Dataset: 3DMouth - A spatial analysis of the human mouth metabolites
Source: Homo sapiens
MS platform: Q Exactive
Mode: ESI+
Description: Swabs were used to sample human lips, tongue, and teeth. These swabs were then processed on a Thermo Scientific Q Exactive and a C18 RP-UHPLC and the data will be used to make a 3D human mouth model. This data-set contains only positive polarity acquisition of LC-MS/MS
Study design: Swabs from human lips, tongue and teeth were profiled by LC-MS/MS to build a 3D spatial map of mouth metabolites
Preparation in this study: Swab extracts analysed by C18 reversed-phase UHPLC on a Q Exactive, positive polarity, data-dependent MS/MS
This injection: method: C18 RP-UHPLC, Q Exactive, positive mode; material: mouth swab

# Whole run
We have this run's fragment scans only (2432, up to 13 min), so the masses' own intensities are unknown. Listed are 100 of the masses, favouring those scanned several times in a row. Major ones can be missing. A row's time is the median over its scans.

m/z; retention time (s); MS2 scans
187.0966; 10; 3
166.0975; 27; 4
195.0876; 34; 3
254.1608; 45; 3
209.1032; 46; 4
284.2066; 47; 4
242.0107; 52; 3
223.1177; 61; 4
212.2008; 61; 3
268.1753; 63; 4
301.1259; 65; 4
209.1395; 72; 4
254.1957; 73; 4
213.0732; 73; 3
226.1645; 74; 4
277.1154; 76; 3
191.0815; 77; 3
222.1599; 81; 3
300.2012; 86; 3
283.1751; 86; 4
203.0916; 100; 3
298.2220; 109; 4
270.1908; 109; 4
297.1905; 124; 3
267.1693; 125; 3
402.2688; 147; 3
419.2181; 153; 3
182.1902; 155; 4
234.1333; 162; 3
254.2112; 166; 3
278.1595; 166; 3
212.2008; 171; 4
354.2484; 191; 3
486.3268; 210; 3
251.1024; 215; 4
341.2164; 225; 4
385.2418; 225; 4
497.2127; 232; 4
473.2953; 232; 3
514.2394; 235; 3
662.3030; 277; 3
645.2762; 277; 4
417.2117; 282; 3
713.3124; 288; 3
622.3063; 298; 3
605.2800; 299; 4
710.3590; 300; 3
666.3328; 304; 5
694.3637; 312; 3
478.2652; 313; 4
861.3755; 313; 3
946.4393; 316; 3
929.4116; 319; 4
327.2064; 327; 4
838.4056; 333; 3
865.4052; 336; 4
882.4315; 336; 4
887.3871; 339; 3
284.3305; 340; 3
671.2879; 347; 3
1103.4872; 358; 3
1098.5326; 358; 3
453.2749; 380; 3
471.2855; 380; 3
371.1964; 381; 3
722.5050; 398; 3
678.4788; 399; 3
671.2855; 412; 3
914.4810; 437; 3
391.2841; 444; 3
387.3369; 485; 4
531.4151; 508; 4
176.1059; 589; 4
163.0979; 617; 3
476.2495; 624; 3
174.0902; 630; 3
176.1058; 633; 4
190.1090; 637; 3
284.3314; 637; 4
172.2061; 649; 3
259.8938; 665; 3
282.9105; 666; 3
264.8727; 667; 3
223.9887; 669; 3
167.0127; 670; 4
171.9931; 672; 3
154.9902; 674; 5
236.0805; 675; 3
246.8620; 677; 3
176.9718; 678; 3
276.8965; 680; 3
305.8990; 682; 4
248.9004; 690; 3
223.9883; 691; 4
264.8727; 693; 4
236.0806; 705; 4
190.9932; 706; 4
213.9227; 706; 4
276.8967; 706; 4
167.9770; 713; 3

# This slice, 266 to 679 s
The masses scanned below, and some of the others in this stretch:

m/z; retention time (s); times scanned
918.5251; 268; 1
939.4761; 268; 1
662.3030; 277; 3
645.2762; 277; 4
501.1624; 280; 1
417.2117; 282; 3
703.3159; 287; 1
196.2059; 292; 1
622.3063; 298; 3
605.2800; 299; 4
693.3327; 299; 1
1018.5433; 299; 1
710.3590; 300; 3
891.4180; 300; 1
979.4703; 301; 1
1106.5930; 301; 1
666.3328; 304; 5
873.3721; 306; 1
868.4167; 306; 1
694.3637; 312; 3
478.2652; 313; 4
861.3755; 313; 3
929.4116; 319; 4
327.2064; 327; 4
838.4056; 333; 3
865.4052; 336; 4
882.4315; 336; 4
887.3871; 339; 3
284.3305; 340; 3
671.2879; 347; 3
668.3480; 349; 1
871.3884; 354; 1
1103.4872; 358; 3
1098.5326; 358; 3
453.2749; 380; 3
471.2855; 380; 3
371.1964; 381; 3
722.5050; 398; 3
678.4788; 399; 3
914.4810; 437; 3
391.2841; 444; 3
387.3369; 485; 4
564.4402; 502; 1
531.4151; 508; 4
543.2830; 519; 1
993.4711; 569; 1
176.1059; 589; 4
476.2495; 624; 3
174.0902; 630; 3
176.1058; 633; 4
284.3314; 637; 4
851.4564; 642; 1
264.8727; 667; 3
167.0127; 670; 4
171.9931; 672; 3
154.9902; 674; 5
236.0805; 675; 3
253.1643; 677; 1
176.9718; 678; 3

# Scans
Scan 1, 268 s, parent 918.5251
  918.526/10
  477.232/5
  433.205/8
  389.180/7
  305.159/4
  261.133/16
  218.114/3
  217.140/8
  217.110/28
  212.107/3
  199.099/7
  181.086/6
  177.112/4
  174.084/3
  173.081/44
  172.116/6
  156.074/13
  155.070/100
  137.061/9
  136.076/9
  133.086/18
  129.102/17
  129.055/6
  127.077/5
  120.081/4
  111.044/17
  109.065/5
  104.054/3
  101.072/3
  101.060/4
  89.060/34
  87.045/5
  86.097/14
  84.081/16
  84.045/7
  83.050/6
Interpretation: Low-mass fragments fit 89.060 C4H9O2+, 87.045 C4H7O2+, 86.097 C5H12N+, 84.081 C5H10N+.

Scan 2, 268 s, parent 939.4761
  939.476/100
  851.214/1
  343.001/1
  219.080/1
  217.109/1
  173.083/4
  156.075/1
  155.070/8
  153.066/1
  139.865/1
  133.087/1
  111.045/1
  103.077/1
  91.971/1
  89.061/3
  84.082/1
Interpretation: Low-mass fragments fit 89.061 C4H9O2+, 84.082 C5H10N+.

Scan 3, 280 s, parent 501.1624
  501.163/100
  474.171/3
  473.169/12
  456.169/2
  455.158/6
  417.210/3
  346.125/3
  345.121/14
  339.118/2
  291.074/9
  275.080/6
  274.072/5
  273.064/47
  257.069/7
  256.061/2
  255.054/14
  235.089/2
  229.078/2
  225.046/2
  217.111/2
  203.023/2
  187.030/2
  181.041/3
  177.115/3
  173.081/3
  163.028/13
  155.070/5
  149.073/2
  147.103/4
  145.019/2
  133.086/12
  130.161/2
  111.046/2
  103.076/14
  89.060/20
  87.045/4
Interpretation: Neutral losses: CO to 473.169, CH2O2 to 455.158. Low-mass fragments fit 89.060 C4H9O2+, 87.045 C4H7O2+. Formula candidates: C23H25N4O9+, score 0.08.

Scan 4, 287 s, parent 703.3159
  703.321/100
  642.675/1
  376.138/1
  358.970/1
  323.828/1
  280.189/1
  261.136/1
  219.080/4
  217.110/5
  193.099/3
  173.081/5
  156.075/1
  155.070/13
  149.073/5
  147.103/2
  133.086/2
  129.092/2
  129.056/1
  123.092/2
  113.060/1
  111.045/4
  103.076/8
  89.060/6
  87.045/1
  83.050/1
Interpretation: Ion C31H52NaO16+, likely [M+Na]+ of C31H52O16; structure open. Class: Carboxylic acids and derivatives. This ion alone may not settle the call.
Peak formulas, by exact mass: 703.321: C31H52NaO16+ (precursor); 261.136: C12H21O6+; 217.110: C10H17O5+; 147.103: C7H15O3+; 129.092: C7H13O2+; 129.056: C6H9O3+; 113.060: C6H9O2+; 111.045: C6H7O2+; 103.076: C5H11O2+; 89.060: C4H9O2+; 87.045: C4H7O2+; 83.050: C5H7O+

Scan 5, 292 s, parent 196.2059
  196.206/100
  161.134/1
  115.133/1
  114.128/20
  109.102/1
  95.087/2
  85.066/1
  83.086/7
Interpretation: [M+H]+ of C13H25N, probably N,N-Dicyclohexylmethylamine, CN(C1CCCCC1)C1CCCCC1. Class: Organonitrogen compounds.
Peak formulas, by exact mass: 196.206: C13H26N+ (precursor); 114.128: C7H16N+ (piece *N(C)C1CCCCC1); 95.087: C7H11+ loss of C6H15N; 83.086: C6H11+ (piece *C1CCCCC1)
Ranked candidates for C13H25N [M+H]+: N,N-Dicyclohexylmethylamine, CN(C1CCCCC1)C1CCCCC1 0.88; N-hept-6-enylcyclohexanamine, C=CCCCCCNC1CCCCC1 0.05; not listed 0.07

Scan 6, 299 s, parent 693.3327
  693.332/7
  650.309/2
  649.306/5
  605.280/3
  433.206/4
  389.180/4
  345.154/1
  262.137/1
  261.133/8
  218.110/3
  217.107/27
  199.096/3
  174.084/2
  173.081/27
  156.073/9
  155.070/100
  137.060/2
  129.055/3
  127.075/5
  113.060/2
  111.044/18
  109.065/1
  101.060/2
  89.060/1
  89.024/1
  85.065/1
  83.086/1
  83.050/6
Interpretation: Ion C32H53O16+, likely [M+H]+ of C32H52O16; structure open.
Peak formulas, by exact mass: 693.332: C32H53O16+ (precursor); 649.306: C30H49O15+ loss of C2H4O; 433.206: C20H33O10+; 389.180: C18H29O9+; 261.133: C12H21O6+; 217.107: C10H17O5+; 127.075: C7H11O2+; 111.044: C6H7O2+; 83.050: C5H7O+

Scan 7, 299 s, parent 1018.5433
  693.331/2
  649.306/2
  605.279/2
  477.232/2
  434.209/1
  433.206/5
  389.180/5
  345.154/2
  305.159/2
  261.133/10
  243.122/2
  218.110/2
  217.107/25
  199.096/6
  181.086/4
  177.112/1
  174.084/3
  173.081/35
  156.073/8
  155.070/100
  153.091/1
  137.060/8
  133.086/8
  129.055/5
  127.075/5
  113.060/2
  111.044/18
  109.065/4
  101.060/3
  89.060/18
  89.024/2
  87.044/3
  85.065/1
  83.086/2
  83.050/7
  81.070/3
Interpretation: Ion formula probably C46H84NO23+.
Peak formulas, by exact mass: 261.133: C12H21O6+; 217.107: C10H17O5+; 199.096: C10H15O4+; 181.086: C10H13O3+; 137.060: C8H9O2+; 129.055: C6H9O3+; 127.075: C7H11O2+; 111.044: C6H7O2+; 89.060: C4H9O2+; 83.050: C5H7O+

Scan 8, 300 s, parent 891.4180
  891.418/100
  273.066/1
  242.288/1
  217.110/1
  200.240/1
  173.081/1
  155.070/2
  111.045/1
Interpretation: Ion formula probably C40H68NaO20+. This ion alone may not settle the call.
Peak formulas, by exact mass: 891.418: C40H68NaO20+ (precursor); 217.110: C10H17O5+; 111.045: C6H7O2+

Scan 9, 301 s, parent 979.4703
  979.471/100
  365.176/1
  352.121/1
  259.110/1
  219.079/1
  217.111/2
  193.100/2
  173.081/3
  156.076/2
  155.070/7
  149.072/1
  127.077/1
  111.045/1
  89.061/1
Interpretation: Ion formula probably C44H76NaO22+. This ion alone may not settle the call.
Peak formulas, by exact mass: 979.471: C44H76NaO22+ (precursor); 217.111: C10H17O5+; 127.077: C7H11O2+; 111.045: C6H7O2+; 89.061: C4H9O2+

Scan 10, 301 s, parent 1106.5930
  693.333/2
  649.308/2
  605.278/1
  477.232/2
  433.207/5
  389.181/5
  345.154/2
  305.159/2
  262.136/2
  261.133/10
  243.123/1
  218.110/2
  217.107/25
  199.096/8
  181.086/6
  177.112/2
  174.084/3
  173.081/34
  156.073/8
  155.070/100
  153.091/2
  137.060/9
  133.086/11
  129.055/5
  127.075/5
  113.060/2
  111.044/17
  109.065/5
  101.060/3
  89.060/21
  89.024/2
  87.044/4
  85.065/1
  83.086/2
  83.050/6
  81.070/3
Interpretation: Ion C50H92NO25+, likely [M+NH4]+ of C50H88O25; structure open.
Peak formulas, by exact mass: 261.133: C12H21O6+; 217.107: C10H17O5+; 199.096: C10H15O4+; 181.086: C10H13O3+; 137.060: C8H9O2+; 129.055: C6H9O3+; 127.075: C7H11O2+; 111.044: C6H7O2+; 109.065: C7H9O+; 89.060: C4H9O2+; 83.050: C5H7O+

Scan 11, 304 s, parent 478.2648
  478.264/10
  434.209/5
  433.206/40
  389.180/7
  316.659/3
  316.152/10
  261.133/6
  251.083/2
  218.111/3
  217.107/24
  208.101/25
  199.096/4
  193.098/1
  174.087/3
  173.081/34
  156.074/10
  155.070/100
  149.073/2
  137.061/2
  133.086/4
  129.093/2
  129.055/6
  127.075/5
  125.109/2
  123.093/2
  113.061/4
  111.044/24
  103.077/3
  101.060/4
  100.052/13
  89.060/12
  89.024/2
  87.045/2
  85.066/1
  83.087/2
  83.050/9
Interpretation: Ion C22H40NO10+, likely [M+NH4]+ of C22H36O10; structure open. A better scan would help confirm this.
Peak formulas, by exact mass: 478.264: C22H40NO10+ (precursor); 433.206: C20H33O10+ loss of C2H7N; 389.180: C18H29O9+ loss of C4H11NO; 261.133: C12H21O6+; 217.107: C10H17O5+; 199.096: C10H15O4+; 129.055: C6H9O3+; 127.075: C7H11O2+; 113.061: C6H9O2+; 111.044: C6H7O2+; 101.060: C5H9O2+; 89.060: C4H9O2+; 83.050: C5H7O+

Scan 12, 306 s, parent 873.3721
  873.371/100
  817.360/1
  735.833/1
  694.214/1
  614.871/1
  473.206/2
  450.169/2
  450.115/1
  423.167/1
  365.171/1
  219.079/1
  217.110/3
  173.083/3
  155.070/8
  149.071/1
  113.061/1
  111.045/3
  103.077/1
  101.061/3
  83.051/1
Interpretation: Ion formula probably C39H62NaO20+. This ion alone may not settle the call.
Peak formulas, by exact mass: 873.371: C39H62NaO20+ (precursor); 365.171: C21H26NaO4+; 219.079: C14H12NaO+; 217.110: C10H17O5+; 113.061: C6H9O2+; 111.045: C6H7O2+; 103.077: C5H11O2+; 101.061: C5H9O2+; 83.051: C5H7O+

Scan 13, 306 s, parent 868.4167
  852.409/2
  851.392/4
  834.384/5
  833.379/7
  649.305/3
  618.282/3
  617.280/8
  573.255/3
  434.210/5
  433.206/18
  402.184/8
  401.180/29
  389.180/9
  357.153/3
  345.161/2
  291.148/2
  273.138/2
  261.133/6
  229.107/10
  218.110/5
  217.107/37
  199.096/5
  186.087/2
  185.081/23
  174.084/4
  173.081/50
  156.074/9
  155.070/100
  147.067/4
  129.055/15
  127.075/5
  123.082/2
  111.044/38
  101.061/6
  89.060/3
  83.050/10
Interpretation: Ion formula probably C39H66NO20+.
Peak formulas, by exact mass: 834.384: C38H60NO19+; 833.379: C39H61O19+ loss of H2O + NH3; 617.280: C29H45O14+; 261.133: C12H21O6+; 229.107: C11H17O5+; 217.107: C10H17O5+; 199.096: C10H15O4+; 185.081: C9H13O4+; 129.055: C6H9O3+; 127.075: C7H11O2+; 111.044: C6H7O2+; 101.061: C5H9O2+; 83.050: C5H7O+

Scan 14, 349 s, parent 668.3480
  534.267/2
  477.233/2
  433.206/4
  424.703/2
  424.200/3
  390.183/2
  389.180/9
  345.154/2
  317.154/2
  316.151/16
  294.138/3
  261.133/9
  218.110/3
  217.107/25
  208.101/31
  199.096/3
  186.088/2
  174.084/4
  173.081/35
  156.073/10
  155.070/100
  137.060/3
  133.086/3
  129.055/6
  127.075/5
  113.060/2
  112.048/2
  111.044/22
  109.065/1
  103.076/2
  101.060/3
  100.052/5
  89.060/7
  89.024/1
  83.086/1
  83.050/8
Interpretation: Ion formula probably C30H54NO15+.
Peak formulas, by exact mass: 433.206: C20H33O10+; 389.180: C18H29O9+; 261.133: C12H21O6+; 217.107: C10H17O5+; 129.055: C6H9O3+; 127.075: C7H11O2+; 111.044: C6H7O2+; 89.060: C4H9O2+; 83.050: C5H7O+

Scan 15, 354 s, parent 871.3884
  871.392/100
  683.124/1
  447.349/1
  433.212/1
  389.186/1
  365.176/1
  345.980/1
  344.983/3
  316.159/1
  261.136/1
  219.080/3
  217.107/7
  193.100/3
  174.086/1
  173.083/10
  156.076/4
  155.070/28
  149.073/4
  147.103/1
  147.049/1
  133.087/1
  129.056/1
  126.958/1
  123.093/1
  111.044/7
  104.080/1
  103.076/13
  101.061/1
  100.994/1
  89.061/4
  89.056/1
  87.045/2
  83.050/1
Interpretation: Low-mass fragments fit 89.061 C4H9O2+, 87.045 C4H7O2+.

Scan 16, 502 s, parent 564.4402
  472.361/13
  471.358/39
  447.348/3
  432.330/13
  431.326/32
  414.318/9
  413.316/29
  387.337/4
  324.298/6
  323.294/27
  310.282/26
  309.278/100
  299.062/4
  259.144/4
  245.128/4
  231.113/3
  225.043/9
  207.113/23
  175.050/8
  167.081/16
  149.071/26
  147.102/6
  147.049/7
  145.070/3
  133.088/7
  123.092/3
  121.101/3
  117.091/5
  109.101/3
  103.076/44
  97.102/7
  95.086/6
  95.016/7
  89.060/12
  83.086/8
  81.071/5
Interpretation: Ion formula probably C32H58N3O5+. This ion alone may not settle the call.
Peak formulas, by exact mass: 471.358: C29H47N2O3+; 431.326: C26H43N2O3+ loss of C6H15NO2; 387.337: C25H43N2O+ loss of C7H15NO4; 323.294: C21H39O2+; 309.278: C20H37O2+; 207.113: C11H15N2O2+; 175.050: C9H7N2O2+; 167.081: C8H11N2O2+; 149.071: C8H9N2O+; 147.102: C7H15O3+; 117.091: C6H13O2+; 103.076: C5H11O2+; 97.102: C7H13+; 95.086: C7H11+; 83.086: C6H11+; 81.071: C6H9+

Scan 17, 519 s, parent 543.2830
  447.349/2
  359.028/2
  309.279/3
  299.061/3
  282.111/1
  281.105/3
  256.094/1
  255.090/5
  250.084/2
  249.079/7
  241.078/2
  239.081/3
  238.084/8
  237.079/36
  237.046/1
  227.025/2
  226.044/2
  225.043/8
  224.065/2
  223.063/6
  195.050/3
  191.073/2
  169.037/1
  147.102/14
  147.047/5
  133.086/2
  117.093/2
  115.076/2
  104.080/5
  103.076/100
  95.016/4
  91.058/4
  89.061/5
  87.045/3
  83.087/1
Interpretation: Formula candidates: C24H47O11S+, score 0.51; C28H47O6S2+, score 0.48. The first would be C24H46O11S as [M+H]+. If C24H47O11S+: peaks explained: 147.102 C7H15O3+, 147.047 C6H11O2S+, 103.076 C5H11O2+, 95.016 C2H7O2S+, 89.061 C4H9O2+.

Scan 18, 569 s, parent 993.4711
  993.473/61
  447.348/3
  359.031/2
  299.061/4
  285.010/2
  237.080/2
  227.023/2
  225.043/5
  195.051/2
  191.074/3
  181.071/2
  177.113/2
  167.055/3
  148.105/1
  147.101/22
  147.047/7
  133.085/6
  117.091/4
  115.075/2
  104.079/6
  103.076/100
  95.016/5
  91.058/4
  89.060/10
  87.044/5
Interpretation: Low-mass fragments fit 89.060 C4H9O2+, 87.044 C4H7O2+.

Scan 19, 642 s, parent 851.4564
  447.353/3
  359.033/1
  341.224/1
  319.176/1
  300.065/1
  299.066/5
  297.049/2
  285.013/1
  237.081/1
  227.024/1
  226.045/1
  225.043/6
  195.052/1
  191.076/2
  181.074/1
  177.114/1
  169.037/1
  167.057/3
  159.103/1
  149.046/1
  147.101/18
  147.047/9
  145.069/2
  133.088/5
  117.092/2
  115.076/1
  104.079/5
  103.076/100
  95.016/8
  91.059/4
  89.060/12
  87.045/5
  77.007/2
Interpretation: Low-mass fragments fit 89.060 C4H9O2+, 87.045 C4H7O2+.

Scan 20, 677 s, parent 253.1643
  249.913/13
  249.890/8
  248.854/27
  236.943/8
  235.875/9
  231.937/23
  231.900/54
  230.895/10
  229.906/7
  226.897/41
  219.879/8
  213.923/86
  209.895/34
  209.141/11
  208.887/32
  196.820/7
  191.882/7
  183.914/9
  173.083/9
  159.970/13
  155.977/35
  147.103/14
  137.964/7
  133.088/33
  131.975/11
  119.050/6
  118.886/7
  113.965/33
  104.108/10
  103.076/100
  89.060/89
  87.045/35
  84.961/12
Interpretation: Tentatively 2,5,8,11,14-Pentaoxahexadecan-16-ol, COCCOCCOCCOCCOCCO or a related isomer (C11H24O6, [M+H]+). Much of the strong signal is not assigned to this ion.

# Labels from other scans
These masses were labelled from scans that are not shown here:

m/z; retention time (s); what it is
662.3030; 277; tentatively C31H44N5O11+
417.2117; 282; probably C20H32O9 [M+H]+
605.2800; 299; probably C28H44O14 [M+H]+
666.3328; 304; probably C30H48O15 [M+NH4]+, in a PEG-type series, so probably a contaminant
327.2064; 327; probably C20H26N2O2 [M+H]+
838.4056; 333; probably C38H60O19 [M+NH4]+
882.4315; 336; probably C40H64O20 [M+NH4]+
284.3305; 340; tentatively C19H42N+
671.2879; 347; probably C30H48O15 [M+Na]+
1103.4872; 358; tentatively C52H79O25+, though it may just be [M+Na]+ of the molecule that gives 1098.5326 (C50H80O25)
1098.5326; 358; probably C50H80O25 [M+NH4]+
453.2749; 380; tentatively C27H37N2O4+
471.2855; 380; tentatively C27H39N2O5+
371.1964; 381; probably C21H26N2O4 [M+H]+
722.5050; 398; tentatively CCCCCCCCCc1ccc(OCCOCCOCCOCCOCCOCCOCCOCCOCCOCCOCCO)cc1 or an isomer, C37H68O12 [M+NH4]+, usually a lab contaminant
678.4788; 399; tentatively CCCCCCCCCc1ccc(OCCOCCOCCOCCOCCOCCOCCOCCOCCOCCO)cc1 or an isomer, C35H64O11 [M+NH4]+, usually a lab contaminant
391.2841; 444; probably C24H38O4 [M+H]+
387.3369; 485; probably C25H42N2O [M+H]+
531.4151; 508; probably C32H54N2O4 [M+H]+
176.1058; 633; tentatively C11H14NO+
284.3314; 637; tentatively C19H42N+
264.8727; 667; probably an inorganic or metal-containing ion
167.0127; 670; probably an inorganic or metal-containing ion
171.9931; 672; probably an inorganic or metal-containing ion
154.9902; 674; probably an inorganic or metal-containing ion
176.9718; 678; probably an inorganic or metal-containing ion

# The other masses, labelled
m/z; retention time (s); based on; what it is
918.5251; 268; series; probably an ethoxylated polymer, in a series 44.026 Da apart in neutral mass
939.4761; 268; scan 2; unknown
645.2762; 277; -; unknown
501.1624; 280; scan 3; unknown
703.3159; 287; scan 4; probably C31H52O16 [M+Na]+
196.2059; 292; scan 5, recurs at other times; likely N,N-Dicyclohexylmethylamine, C13H25N [M+H]+, usually a lab contaminant (perhaps background, or a peak's tail)
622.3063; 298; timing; probably [M+NH4]+ of the molecule that gives 605.2800 (C28H44O14)
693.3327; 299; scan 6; probably C32H52O16 [M+H]+
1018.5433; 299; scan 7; tentatively C46H84NO23+, in a PEG-type series, so probably a contaminant
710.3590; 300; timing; probably [M+NH4]+ of the molecule that gives 693.3327 (C32H52O16)
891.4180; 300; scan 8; tentatively C40H68NaO20+
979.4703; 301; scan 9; tentatively C44H76NaO22+
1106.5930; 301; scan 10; probably C50H88O25 [M+NH4]+, in a PEG-type series, so probably a contaminant
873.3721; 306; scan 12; tentatively C39H62NaO20+
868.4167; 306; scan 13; tentatively C39H66NO20+
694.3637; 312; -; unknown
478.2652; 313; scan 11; probably C22H36O10 [M+NH4]+
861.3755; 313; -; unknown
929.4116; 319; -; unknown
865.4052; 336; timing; probably [M+H]+ of the molecule that gives 882.4315 (C40H64O20)
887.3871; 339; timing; probably [M+Na]+ of the molecule that gives 882.4315 (C40H64O20)
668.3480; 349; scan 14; tentatively C30H54NO15+
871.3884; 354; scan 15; unknown
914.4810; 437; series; probably an ethoxylated polymer, in a series 44.026 Da apart in neutral mass
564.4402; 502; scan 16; tentatively C32H58N3O5+
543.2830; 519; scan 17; unknown
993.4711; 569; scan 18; unknown
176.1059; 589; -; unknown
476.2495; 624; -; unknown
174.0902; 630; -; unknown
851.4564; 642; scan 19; unknown
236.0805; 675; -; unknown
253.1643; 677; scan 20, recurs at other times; tentatively 2,5,8,11,14-Pentaoxahexadecan-16-ol or an isomer, C11H24O6 [M+H]+ (the spectrum may be mixed), usually a lab contaminant (perhaps background, or a peak's tail)

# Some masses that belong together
- At 299 s, 2 masses probably come from one molecule, C28H44O14: 605.2800 [M+H]+ and 622.3063 [M+NH4]+.
- At 299 s, 2 masses probably come from one molecule, C32H52O16: 693.3327 [M+H]+ and 710.3590 [M+NH4]+.
- At 336 s, 3 masses probably come from one molecule, C40H64O20: 882.4315 [M+NH4]+, 865.4052 [M+H]+ and 887.3871 [M+Na]+.